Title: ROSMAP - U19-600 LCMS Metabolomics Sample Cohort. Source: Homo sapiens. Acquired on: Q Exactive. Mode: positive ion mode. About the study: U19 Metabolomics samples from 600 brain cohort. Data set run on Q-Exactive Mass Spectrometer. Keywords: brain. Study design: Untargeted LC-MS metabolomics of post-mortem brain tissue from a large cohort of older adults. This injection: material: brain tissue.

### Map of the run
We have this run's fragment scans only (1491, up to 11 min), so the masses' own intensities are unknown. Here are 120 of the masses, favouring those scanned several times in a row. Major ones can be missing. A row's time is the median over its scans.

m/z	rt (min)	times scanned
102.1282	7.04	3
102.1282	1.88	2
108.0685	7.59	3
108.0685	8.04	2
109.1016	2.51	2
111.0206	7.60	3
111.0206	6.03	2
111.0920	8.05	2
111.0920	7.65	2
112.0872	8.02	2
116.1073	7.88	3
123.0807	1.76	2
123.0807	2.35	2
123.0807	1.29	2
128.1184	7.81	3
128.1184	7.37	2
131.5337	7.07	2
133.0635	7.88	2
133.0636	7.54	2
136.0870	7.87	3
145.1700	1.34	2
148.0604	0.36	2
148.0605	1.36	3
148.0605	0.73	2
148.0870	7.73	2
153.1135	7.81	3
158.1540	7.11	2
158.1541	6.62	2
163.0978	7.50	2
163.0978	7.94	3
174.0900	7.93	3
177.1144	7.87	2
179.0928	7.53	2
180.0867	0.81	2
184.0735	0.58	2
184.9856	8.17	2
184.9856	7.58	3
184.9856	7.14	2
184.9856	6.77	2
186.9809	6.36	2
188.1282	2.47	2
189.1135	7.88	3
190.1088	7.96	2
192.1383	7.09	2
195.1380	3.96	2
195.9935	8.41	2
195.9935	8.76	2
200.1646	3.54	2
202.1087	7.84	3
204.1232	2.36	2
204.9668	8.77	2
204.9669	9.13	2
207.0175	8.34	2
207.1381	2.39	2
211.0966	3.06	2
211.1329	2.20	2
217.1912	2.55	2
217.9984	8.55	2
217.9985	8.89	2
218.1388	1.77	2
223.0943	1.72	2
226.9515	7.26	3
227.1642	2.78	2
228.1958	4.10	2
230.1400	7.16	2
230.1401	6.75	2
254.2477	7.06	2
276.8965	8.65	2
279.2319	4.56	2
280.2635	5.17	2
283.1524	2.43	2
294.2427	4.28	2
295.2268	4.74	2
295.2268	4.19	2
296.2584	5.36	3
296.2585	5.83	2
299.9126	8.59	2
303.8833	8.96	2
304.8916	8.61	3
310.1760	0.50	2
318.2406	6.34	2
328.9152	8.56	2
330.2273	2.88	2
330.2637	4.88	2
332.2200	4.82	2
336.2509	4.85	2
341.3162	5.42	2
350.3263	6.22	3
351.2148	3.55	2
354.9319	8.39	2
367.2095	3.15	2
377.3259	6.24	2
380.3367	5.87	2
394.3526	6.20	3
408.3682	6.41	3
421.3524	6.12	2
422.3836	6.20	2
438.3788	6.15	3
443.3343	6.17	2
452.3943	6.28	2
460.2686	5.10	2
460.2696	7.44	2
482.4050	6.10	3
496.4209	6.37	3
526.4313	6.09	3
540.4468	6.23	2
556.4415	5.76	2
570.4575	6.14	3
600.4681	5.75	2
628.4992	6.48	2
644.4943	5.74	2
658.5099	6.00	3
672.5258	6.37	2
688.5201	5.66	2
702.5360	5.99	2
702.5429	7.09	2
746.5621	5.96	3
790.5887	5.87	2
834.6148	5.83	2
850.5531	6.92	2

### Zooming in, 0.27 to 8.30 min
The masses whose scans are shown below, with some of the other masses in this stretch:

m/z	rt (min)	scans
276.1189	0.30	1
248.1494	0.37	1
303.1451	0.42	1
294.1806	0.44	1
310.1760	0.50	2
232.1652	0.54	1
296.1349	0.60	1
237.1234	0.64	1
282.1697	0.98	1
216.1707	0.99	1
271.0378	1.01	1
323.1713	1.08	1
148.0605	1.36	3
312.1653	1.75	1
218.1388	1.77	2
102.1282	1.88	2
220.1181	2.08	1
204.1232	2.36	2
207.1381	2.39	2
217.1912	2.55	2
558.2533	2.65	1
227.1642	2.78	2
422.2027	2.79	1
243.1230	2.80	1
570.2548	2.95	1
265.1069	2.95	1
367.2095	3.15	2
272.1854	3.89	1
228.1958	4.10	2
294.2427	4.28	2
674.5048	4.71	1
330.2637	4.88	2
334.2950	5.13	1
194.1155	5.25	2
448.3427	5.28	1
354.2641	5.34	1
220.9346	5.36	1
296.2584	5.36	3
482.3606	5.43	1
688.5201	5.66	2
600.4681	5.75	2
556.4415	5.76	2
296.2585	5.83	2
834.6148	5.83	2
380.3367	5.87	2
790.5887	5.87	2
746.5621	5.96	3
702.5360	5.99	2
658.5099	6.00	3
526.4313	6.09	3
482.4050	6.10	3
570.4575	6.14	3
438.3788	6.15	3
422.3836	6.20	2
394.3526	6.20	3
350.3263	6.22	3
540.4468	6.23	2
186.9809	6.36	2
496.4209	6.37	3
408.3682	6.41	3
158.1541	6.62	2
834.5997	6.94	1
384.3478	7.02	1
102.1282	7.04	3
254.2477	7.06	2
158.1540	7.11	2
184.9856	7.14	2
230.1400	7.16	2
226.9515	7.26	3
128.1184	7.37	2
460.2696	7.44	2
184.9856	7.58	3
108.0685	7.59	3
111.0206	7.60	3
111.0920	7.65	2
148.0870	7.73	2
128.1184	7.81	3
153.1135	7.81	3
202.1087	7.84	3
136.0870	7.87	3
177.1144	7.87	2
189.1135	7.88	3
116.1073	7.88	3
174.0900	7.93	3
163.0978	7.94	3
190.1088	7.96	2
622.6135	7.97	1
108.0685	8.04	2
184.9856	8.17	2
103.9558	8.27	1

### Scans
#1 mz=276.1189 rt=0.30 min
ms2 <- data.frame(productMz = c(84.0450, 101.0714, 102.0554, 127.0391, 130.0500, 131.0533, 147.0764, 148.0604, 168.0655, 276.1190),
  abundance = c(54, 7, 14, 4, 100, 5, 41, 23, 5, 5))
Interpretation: Neutral formula C10H17N3O6 ([M+H]+); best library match Glu-Gln, SMILES C(CCC(N)=O)(NC(=O)C(N)CCC(=O)O)C(=O)O. Ambiguous: gamma-Glutamylglutamine (N=C(O)CCC(N=C(O)CCC(N)C(=O)O)C(=O)O) fits too. Compound class: Organic acids and derivatives > Carboxylic acids and derivatives.
Annotated peaks: 84.0450 C4H6NO+ (loss of C6H12N2O5); 101.0714 C4H9N2O+ (loss of C6H9NO5); 102.0554 C4H8NO2+ (loss of C6H10N2O4); 130.0500 C5H8NO3+ (loss of C5H10N2O3); 147.0764 C5H11N2O3+ (loss of C5H7NO3); 148.0604 C5H10NO4+ (loss of C5H8N2O2); 168.0655 C8H10NO3+ (loss of C2H8N2O3); 276.1190 precursor

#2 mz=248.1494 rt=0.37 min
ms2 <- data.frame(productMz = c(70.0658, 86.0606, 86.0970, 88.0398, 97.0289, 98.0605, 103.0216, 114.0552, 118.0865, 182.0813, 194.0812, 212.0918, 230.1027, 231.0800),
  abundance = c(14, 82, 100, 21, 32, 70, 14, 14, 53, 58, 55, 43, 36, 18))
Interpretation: C11H22NO5+; most likely C11H21NO5 as [M+H]+. No structure assigned. Confidence 0.78.
Annotated peaks: 70.0658 C4H8N+ (loss of C7H14O5); 86.0606 C4H8NO+ (loss of C7H14O4); 86.0970 C5H12N+ (loss of C6H10O5); 88.0398 C3H6NO2+ (loss of C8H16O3); 97.0289 C5H5O2+; 98.0605 C5H8NO+ (loss of C6H14O4); 114.0552 C5H8NO2+ (loss of C6H14O3); 118.0865 C5H12NO2+ (loss of C6H10O3); 182.0813 C9H12NO3+

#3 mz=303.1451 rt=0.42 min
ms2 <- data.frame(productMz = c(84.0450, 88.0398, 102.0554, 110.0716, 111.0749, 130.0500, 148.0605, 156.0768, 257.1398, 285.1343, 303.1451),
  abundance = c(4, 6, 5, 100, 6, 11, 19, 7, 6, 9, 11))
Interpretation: C15H19N4O3+; most likely C15H18N4O3 as [M+H]+. No structure assigned. Confidence 0.97. Class: Carboxylic acids and derivatives.
Candidates for C15H18N4O3 [M+H]+, with the chance of each: 0.32 Histidinyl-Phenylalanine, NC(Cc1cnc[nH]1)C(=O)NC(Cc1ccccc1)C(=O)O; 0.04 Phe-his, NC(Cc1ccccc1)C(=O)NC(Cc1cnc[nH]1)C(=O)O; 0.64 something else
Annotated peaks: 84.0450 C4H6NO+; 88.0398 C3H6NO2+; 102.0554 C4H8NO2+; 110.0716 C5H8N3+ (loss of C10H11NO3); 130.0500 C5H8NO3+ (loss of C10H11N3); 156.0768 C6H10N3O2+ (loss of C9H9NO); 257.1398 C14H17N4O+ (loss of CH2O2); 303.1451 precursor

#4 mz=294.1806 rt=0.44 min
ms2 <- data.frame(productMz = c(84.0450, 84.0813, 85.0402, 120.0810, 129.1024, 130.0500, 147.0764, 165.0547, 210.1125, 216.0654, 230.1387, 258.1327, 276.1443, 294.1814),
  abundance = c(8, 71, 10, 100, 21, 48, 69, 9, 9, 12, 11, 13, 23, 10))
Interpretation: C15H24N3O3+; most likely C15H23N3O3 as [M+H]+. No structure assigned. Confidence 0.94. Class: Carboxylic acids and derivatives.
Candidates for C15H23N3O3 [M+H]+, with the chance of each: 0.47 Lysylphenylalanine, NCCCCC(N)C(=O)NC(Cc1ccccc1)C(=O)O; 0.11 phenylalanyllysine, NCCCCC(NC(=O)C(N)Cc1ccccc1)C(=O)O; 0.42 something else
Annotated peaks: 84.0450 C4H6NO+; 84.0813 C5H10N+; 85.0402 C3H5N2O+; 120.0810 C8H10N+ (loss of C7H14N2O3); 129.1024 C6H13N2O+ (loss of C9H11NO2); 130.0500 C5H8NO3+ (loss of C10H16N2); 147.0764 C5H11N2O3+ (loss of C10H13N); 165.0547 C9H9O3+ (loss of C6H15N3); 210.1125 C11H16NO3+ (loss of C4H8N2); 294.1814 precursor

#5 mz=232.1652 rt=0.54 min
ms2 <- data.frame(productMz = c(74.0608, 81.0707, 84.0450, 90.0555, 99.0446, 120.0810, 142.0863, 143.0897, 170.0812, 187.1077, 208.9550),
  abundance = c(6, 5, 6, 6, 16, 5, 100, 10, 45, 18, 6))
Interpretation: Precursor loses C2H7N to 187.1077. Fragments with one fitting formula: 142.0863 C7H12NO2+, 99.0446 C5H7O2+, 90.0555 C3H8NO2+, 84.0450 C4H6NO+. Tentative formulas, best first: C10H22N3O3+, score 0.12.

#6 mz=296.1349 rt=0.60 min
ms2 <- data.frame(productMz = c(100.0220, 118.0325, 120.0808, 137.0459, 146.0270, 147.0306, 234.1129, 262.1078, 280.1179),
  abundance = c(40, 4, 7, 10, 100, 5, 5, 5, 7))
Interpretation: Ion formula probably C12H18N5O4+. A better scan would help confirm this. Some main peaks are unassigned, so the spectrum may be mixed.

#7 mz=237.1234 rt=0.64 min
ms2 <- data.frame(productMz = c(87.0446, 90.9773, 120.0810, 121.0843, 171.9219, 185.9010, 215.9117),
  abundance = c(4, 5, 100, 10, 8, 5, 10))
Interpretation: C12H17N2O3+; most likely C12H16N2O3 as [M+H]+. No structure assigned. Confidence 0.97. Class: Carboxylic acids and derivatives.
Annotated peaks: 87.0446 C4H7O2+ (loss of C8H10N2O); 120.0810 C8H10N+ (loss of C4H7NO3)

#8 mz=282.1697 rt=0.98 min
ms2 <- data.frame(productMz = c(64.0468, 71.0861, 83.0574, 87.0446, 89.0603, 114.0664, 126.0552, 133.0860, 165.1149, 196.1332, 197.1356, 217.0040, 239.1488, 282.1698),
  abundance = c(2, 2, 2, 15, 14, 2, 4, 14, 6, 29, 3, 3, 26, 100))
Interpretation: The ion is C15H24NO4+. Confidence 1.00.
Annotated peaks: 71.0861 C5H11+; 87.0446 C4H7O2+ (loss of C11H17NO2); 126.0552 C6H8NO2+ (loss of C9H16O2); 165.1149 C10H15NO+•; 196.1332 C11H18NO2+ (loss of C4H6O2); 282.1698 precursor

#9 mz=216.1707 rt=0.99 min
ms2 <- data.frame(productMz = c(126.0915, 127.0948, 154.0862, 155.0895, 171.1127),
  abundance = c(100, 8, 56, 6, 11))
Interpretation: The ion is C10H22N3O2+. Confidence 0.94.
Annotated peaks: 126.0915 C7H12NO+ (loss of C3H10N2O); 171.1127 C8H15N2O2+ (loss of C2H7N)

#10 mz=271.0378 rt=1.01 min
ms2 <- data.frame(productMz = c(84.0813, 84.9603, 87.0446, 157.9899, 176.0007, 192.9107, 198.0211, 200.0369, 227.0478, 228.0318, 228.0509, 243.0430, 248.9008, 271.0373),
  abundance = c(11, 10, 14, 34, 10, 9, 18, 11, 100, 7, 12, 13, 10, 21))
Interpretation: Precursor loses CO to 243.0430, CO2 to 227.0478. Fragments with one fitting formula: 87.0446 C4H7O2+.

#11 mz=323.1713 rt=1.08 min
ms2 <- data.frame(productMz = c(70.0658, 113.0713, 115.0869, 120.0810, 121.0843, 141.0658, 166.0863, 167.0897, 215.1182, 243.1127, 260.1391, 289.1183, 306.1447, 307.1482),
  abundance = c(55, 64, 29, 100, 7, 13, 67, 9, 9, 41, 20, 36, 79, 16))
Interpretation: C15H23N4O4+; most likely C15H22N4O4 as [M+H]+. No structure assigned. Confidence 0.97. Class: Carboxylic acids and derivatives.
Candidates for C15H22N4O4 [M+H]+, with the chance of each: 0.21 NC(=O)NCCCC(N)C(=O)NC(Cc1ccccc1)C(=O)O (in silico); 0.79 something else
Annotated peaks: 70.0658 C4H8N+; 113.0713 C5H9N2O+; 115.0869 C5H11N2O+; 120.0810 C8H10N+; 141.0658 C6H9N2O2+ (loss of C9H14N2O2); 166.0863 C9H12NO2+ (loss of C6H11N3O2); 215.1182 C13H15N2O+ (loss of C2H8N2O3); 243.1127 C14H15N2O2+; 260.1391 C14H18N3O2+ (loss of CH5NO2)

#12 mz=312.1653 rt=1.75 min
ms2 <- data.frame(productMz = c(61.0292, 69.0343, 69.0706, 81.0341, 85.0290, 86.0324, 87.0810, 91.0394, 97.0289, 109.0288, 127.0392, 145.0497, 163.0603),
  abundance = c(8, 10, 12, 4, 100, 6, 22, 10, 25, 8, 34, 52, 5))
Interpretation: C12H26NO8+; most likely C12H22O8 as [M+NH4]+. No structure assigned. Confidence 0.98.
Annotated peaks: 61.0292 C2H5O2+; 69.0343 C4H5O+; 69.0706 C5H9+; 81.0341 C5H5O+; 85.0290 C4H5O2+; 87.0810 C5H11O+; 91.0394 C3H7O3+; 97.0289 C5H5O2+; 109.0288 C6H5O2+; 127.0392 C6H7O3+; 145.0497 C6H9O4+; 163.0603 C6H11O5+ (loss of C6H15NO3)

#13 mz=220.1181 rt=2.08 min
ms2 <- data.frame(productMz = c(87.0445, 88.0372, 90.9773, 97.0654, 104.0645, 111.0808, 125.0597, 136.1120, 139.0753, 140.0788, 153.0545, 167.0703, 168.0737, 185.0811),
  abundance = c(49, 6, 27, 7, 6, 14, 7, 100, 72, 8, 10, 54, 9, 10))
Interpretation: C9H18NO5+; most likely C9H14O5 as [M+NH4]+. No structure assigned. Confidence 0.87.
Candidates for C9H14O5 [M+NH4]+, with the chance of each: 0.12 5-oxononanedioic acid, O=C(O)CCCC(=O)CCCC(=O)O; 0.88 something else
Annotated peaks: 87.0445 C4H7O2+ (loss of C5H11NO3); 97.0654 C6H9O+ (loss of C3H9NO4); 111.0808 C7H11O+ (loss of C2H7NO4); 125.0597 C7H9O2+; 139.0753 C8H11O2+; 153.0545 C8H9O3+; 167.0703 C9H11O3+ (loss of 2 H2O + NH3); 185.0811 C9H13O4+ (loss of H2O + NH3)

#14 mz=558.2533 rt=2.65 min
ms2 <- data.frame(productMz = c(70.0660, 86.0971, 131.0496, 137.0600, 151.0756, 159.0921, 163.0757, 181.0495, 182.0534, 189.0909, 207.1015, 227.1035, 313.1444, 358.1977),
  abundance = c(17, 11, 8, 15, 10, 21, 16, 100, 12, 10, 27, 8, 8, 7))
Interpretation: Fragments with one fitting formula: 159.0921 C10H11N2+, 137.0600 C8H9O2+, 86.0971 C5H12N+.

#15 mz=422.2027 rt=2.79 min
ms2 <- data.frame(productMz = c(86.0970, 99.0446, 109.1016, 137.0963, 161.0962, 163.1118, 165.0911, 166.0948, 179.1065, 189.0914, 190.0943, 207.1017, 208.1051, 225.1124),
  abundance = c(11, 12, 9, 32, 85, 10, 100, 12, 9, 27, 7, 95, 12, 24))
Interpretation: C18H32NO10+; most likely C18H28O10 as [M+NH4]+. No structure assigned. Confidence 0.96.
Candidates for C18H28O10 [M+NH4]+, with the chance of each: 0.06 CC(=CC=CCC(C)C(O)CC(=O)O)C(=O)OC1OC(CO)C(O)C(O)C1O; 0.04 CC(=CC=CCC(C)C(CC(=O)O)OC1OC(CO)C(O)C(O)C1O)C(=O)O; 0.90 something else
Annotated peaks: 99.0446 C5H7O2+; 109.1016 C8H13+; 137.0963 C9H13O+; 161.0962 C11H13O+; 163.1118 C11H15O+; 165.0911 C10H13O2+; 179.1065 C11H15O2+; 189.0914 C12H13O2+; 207.1017 C12H15O3+; 225.1124 C12H17O4+ (loss of C6H15NO6)

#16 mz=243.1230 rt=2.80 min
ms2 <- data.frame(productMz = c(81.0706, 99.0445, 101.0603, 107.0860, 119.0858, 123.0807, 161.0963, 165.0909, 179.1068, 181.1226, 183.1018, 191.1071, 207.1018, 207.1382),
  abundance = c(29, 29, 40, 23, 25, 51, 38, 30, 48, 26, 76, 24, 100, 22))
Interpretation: The ion is C12H19O5+. Confidence 1.00.
Annotated peaks: 81.0706 C6H9+ (loss of C6H10O5); 99.0445 C5H7O2+ (loss of C7H12O3); 101.0603 C5H9O2+ (loss of C7H10O3); 107.0860 C8H11+ (loss of C4H8O5); 119.0858 C9H11+ (loss of C3H8O5); 123.0807 C8H11O+ (loss of C4H8O4); 161.0963 C11H13O+; 165.0909 C10H13O2+ (loss of C2H6O3); 179.1068 C11H15O2+ (loss of CH2O2 + H2O); 181.1226 C11H17O2+ (loss of CH2O3); 183.1018 C10H15O3+ (loss of C2H4O2); 207.1018 C12H15O3+ (loss of 2 H2O)

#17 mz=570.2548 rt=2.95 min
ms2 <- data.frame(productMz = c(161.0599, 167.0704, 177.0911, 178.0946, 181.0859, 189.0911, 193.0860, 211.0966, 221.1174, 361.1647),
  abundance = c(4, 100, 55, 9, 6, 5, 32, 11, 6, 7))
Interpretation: C27H40NO12+; most likely C27H36O12 as [M+NH4]+. No structure assigned. Confidence 0.99.
Annotated peaks: 161.0599 C10H9O2+; 167.0704 C9H11O3+; 177.0911 C11H13O2+; 181.0859 C10H13O3+; 189.0911 C12H13O2+; 193.0860 C11H13O3+; 211.0966 C11H15O4+; 221.1174 C13H17O3+; 361.1647 C20H25O6+

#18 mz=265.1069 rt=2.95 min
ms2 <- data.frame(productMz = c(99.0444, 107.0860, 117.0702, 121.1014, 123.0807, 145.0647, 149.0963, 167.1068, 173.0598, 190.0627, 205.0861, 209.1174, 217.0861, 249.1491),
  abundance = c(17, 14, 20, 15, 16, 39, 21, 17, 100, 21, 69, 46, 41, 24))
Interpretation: The ion is C14H17O5+. Confidence 0.98.
Annotated peaks: 99.0444 C5H7O2+ (loss of C9H10O3); 107.0860 C8H11+ (loss of C6H6O5); 117.0702 C9H9+ (loss of C5H8O5); 121.1014 C9H13+ (loss of C5H4O5); 123.0807 C8H11O+ (loss of C6H6O4); 145.0647 C10H9O+ (loss of C4H8O4); 149.0963 C10H13O+ (loss of C4H4O4); 167.1068 C10H15O2+ (loss of C4H2O3); 173.0598 C11H9O2+ (loss of C3H8O3); 190.0627 C11H10O3+•; 205.0861 C12H13O3+ (loss of C2H4O2); 209.1174 C12H17O3+ (loss of C2O2); 217.0861 C13H13O3+ (loss of CH4O2)

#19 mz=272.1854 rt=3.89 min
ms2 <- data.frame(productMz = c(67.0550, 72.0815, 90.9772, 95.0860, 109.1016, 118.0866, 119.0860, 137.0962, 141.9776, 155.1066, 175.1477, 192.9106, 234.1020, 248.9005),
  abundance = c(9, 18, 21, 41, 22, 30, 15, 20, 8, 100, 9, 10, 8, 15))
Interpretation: C14H26NO4+; most likely C14H25NO4 as [M+H]+. No structure assigned. Confidence 0.92. Class: Carboxylic acids and derivatives.
Annotated peaks: 67.0550 C5H7+; 72.0815 C4H10N+; 95.0860 C7H11+ (loss of C7H15NO4); 109.1016 C8H13+ (loss of C6H13NO4); 118.0866 C5H12NO2+ (loss of C9H14O2); 119.0860 C9H11+; 137.0962 C9H13O+ (loss of C5H13NO3); 155.1066 C9H15O2+ (loss of C5H11NO2); 175.1477 C13H19+

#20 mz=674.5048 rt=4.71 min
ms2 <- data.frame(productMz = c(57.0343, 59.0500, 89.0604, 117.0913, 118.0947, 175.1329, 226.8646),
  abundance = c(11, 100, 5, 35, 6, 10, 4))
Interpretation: Best structure, with high confidence: PPG (11), CC(O)COC(C)COC(C)COC(C)COC(C)COC(C)COC(C)COC(C)COC(C)COC(C)COC(C)CO (C33H68O12, [M+NH4]+). Confidence 0.93. Class: Organooxygen compounds.
Candidates for C33H68O12 [M+NH4]+, with the chance of each: 0.93 PPG (11), CC(O)COC(C)COC(C)COC(C)COC(C)COC(C)COC(C)COC(C)COC(C)COC(C)COC(C)CO; 0.07 something else
Annotated peaks: 57.0343 C3H5O+; 59.0500 C3H7O+; 89.0604 C4H9O2+; 117.0913 C6H13O2+; 175.1329 C9H19O3+

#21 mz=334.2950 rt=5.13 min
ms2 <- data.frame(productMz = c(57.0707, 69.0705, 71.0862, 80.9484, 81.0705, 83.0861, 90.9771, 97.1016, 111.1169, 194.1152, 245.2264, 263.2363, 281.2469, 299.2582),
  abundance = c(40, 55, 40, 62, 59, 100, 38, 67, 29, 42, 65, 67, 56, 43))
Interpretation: C18H40NO4+; most likely C18H36O4 as [M+NH4]+. No structure assigned. Confidence 0.96. Class: Fatty Acyls.
Candidates for C18H36O4 [M+NH4]+, with the chance of each: 0.06 6,7-dihydroxyoctadecanoic acid, CCCCCCCCCCCC(O)C(O)CCCCC(=O)O; 0.05 8,9-dihydroxyoctadecanoic acid, CCCCCCCCCC(O)C(O)CCCCCCC(=O)O; 0.05 9,10-Dihydroxystearic acid, CCCCCCCCC(O)C(O)CCCCCCCC(=O)O; 0.04 9,18-dihydroxyoctadecanoic acid, O=C(O)CCCCCCCC(O)CCCCCCCCCO; 0.03 7,8-dihydroxy stearic acid, CCCCCCCCCCC(O)C(O)CCCCCC(=O)O; 0.77 something else
Annotated peaks: 57.0707 C4H9+; 69.0705 C5H9+; 71.0862 C5H11+; 81.0705 C6H9+; 83.0861 C6H11+; 97.1016 C7H13+; 111.1169 C8H15+; 245.2264 C18H29+; 299.2582 C18H35O3+ (loss of H2O + NH3)

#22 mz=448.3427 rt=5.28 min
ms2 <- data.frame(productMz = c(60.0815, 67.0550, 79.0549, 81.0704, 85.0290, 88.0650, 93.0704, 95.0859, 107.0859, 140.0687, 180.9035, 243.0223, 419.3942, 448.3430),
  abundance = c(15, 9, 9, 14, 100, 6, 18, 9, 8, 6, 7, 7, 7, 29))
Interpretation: The ion is C27H46NO4+. Confidence 1.00. Class: Fatty Acyls.
Annotated peaks: 60.0815 C3H10N+; 67.0550 C5H7+; 79.0549 C6H7+; 81.0704 C6H9+; 85.0290 C4H5O2+; 93.0704 C7H9+; 95.0859 C7H11+; 107.0859 C8H11+; 448.3430 precursor

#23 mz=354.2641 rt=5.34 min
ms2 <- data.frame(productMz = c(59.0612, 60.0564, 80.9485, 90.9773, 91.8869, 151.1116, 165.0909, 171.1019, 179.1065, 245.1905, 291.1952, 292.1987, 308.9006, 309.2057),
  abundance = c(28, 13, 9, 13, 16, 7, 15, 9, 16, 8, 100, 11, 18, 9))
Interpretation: C20H36NO4+; most likely C20H32O4 as [M+NH4]+. No structure assigned.

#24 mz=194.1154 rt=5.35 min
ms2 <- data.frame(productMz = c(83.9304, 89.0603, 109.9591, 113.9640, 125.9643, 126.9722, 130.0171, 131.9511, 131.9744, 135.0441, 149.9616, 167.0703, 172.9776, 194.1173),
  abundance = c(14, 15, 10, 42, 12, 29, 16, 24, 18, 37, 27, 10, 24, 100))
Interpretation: Likely inorganic or metal-containing ion. A better scan would help confirm this. Confidence 0.78.

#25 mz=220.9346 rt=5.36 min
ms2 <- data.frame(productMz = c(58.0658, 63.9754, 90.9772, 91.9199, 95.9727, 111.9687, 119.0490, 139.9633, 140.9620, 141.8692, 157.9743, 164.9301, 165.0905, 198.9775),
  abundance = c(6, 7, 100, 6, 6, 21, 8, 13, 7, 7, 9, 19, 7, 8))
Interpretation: Likely inorganic or metal-containing ion. Confidence 0.80.

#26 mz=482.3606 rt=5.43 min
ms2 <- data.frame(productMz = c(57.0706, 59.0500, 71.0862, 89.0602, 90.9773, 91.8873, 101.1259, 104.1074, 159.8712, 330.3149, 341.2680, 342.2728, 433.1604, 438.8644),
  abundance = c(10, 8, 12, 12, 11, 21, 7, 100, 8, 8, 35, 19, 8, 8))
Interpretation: Tentatively the lipid LPC O-16:0 (C24H52NO6P, [M+H]+). A better scan would help confirm this. Confidence 0.64.
Annotated peaks: 57.0706 C4H9+; 59.0500 C3H7O+; 71.0862 C5H11+; 104.1074 C5H14NO+

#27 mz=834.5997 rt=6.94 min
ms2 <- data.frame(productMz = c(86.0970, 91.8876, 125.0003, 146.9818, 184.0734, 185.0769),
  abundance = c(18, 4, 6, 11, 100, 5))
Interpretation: Lipid PC 40:6 (C48H84NO8P, [M+H]+); chains and positions are not fixed. Confidence 0.95.
Annotated peaks: 86.0970 C5H12N+; 125.0003 C2H6O4P+; 184.0734 C5H15NO4P+

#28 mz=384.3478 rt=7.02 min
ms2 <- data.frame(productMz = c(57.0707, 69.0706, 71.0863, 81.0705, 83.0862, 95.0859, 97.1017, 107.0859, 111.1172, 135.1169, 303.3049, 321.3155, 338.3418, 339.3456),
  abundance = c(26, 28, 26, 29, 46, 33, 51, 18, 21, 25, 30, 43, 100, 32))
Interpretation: C23H46NO3+; most likely C23H45NO3 as [M+H]+. No structure assigned. Confidence 0.92.
Candidates for C23H45NO3 [M+H]+, with the chance of each: 0.14 23-amino-23-oxotricosanoic acid, NC(=O)CCCCCCCCCCCCCCCCCCCCCC(=O)O; 0.86 something else
Annotated peaks: 57.0707 C4H9+; 69.0706 C5H9+; 71.0863 C5H11+; 81.0705 C6H9+; 83.0862 C6H11+; 95.0859 C7H11+; 97.1017 C7H13+; 107.0859 C8H11+; 111.1172 C8H15+; 135.1169 C10H15+; 303.3049 C22H39+; 321.3155 C22H41O+ (loss of CH5NO2); 338.3418 C22H44NO+ (loss of CH2O2)

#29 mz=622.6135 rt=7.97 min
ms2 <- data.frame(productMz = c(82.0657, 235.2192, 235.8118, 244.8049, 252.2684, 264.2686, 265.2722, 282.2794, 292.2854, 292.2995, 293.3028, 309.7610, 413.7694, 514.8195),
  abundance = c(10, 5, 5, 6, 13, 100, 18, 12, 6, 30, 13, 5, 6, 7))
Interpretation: ceramide; Cer 40:1;O2; C40H79NO3; [M+H]+.
Annotated peaks: 82.0657 C5H8N+; 252.2684 C17H34N+; 264.2686 C18H34N+; 282.2794 C18H36NO+

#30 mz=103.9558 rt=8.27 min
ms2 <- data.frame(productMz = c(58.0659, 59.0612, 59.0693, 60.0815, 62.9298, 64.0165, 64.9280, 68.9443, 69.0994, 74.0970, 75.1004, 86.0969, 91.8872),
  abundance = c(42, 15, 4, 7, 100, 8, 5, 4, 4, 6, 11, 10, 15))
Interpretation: Unassigned.

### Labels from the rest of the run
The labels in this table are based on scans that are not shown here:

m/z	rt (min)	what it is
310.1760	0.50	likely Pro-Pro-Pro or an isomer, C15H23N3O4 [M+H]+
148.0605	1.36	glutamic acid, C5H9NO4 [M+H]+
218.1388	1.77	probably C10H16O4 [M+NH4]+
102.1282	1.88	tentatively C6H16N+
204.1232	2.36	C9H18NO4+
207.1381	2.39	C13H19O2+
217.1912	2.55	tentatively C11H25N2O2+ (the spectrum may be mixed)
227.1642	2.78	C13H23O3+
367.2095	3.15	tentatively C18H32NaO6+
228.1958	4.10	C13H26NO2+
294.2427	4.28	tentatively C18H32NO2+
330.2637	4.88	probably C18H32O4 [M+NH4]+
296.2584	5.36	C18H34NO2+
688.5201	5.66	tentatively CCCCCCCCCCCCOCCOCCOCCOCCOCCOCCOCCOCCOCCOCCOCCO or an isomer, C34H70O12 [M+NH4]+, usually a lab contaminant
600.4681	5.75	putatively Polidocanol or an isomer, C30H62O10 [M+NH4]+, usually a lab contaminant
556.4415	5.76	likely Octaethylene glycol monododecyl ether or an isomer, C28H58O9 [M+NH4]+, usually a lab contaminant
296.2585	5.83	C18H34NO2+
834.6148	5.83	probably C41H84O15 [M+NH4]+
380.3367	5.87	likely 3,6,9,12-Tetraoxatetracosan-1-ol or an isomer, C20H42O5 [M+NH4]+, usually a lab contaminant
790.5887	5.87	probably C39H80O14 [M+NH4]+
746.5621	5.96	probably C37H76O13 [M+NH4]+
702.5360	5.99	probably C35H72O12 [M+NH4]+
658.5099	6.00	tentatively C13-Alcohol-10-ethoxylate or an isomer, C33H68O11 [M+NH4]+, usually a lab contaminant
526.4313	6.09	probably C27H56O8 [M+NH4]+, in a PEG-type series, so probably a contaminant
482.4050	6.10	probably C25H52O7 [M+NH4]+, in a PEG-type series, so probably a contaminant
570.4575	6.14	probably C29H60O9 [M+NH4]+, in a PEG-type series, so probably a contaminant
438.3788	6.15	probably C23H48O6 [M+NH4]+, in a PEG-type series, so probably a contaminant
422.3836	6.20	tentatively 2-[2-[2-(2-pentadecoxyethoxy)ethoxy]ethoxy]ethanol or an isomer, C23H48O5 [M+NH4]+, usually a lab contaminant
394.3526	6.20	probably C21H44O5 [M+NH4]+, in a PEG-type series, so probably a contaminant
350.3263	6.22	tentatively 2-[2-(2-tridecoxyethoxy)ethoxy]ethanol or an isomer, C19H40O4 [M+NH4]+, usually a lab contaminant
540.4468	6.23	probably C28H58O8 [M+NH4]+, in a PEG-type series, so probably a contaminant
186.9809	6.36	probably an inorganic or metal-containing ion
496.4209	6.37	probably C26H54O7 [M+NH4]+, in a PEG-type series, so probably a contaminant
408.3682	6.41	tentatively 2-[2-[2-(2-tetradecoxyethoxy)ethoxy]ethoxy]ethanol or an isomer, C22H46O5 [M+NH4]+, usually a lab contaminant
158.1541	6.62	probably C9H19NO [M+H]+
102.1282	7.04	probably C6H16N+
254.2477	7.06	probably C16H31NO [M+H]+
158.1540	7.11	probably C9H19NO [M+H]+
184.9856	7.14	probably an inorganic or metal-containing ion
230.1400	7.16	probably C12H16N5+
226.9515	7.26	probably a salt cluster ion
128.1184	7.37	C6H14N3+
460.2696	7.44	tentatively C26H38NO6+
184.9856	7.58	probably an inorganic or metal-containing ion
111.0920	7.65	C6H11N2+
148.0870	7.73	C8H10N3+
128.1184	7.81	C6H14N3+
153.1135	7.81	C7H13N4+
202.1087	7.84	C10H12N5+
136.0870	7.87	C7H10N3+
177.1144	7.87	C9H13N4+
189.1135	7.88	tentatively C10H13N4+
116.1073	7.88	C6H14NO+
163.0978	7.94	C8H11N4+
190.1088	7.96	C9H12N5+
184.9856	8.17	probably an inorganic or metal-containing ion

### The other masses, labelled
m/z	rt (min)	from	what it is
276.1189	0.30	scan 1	putatively Glu-Gln or an isomer, C10H17N3O6 [M+H]+
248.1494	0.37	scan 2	probably C11H21NO5 [M+H]+
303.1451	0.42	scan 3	probably C15H18N4O3 [M+H]+
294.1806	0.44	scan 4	probably C15H23N3O3 [M+H]+
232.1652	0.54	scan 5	unknown
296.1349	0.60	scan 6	tentatively C12H18N5O4+ (the spectrum may be mixed)
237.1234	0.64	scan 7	probably C12H16N2O3 [M+H]+
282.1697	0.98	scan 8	C15H24NO4+
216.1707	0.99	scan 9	C10H22N3O2+
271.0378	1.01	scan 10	unknown
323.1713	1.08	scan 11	probably C15H22N4O4 [M+H]+
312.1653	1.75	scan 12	probably C12H22O8 [M+NH4]+
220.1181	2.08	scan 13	probably C9H14O5 [M+NH4]+
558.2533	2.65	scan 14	unknown
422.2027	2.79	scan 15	probably C18H28O10 [M+NH4]+
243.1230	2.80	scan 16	C12H19O5+
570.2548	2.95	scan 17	probably C27H36O12 [M+NH4]+
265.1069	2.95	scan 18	C14H17O5+
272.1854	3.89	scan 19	probably C14H25NO4 [M+H]+
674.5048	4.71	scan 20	PPG (11), C33H68O12 [M+NH4]+, usually a lab contaminant
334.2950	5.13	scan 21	probably C18H36O4 [M+NH4]+
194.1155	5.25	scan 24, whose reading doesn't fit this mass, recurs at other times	unknown (perhaps background, or a peak's tail)
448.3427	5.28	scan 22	C27H46NO4+
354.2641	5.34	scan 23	probably C20H32O4 [M+NH4]+
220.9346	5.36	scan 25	probably an inorganic or metal-containing ion
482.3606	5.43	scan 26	tentatively LPC O-16:0, C24H52NO6P [M+H]+
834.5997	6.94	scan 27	PC 40:6, C48H84NO8P [M+H]+
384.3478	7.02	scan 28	probably C23H45NO3 [M+H]+
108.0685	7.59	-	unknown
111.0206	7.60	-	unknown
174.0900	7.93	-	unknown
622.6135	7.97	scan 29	Cer 40:1;O2, C40H79NO3 [M+H]+
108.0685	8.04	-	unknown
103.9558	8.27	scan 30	unknown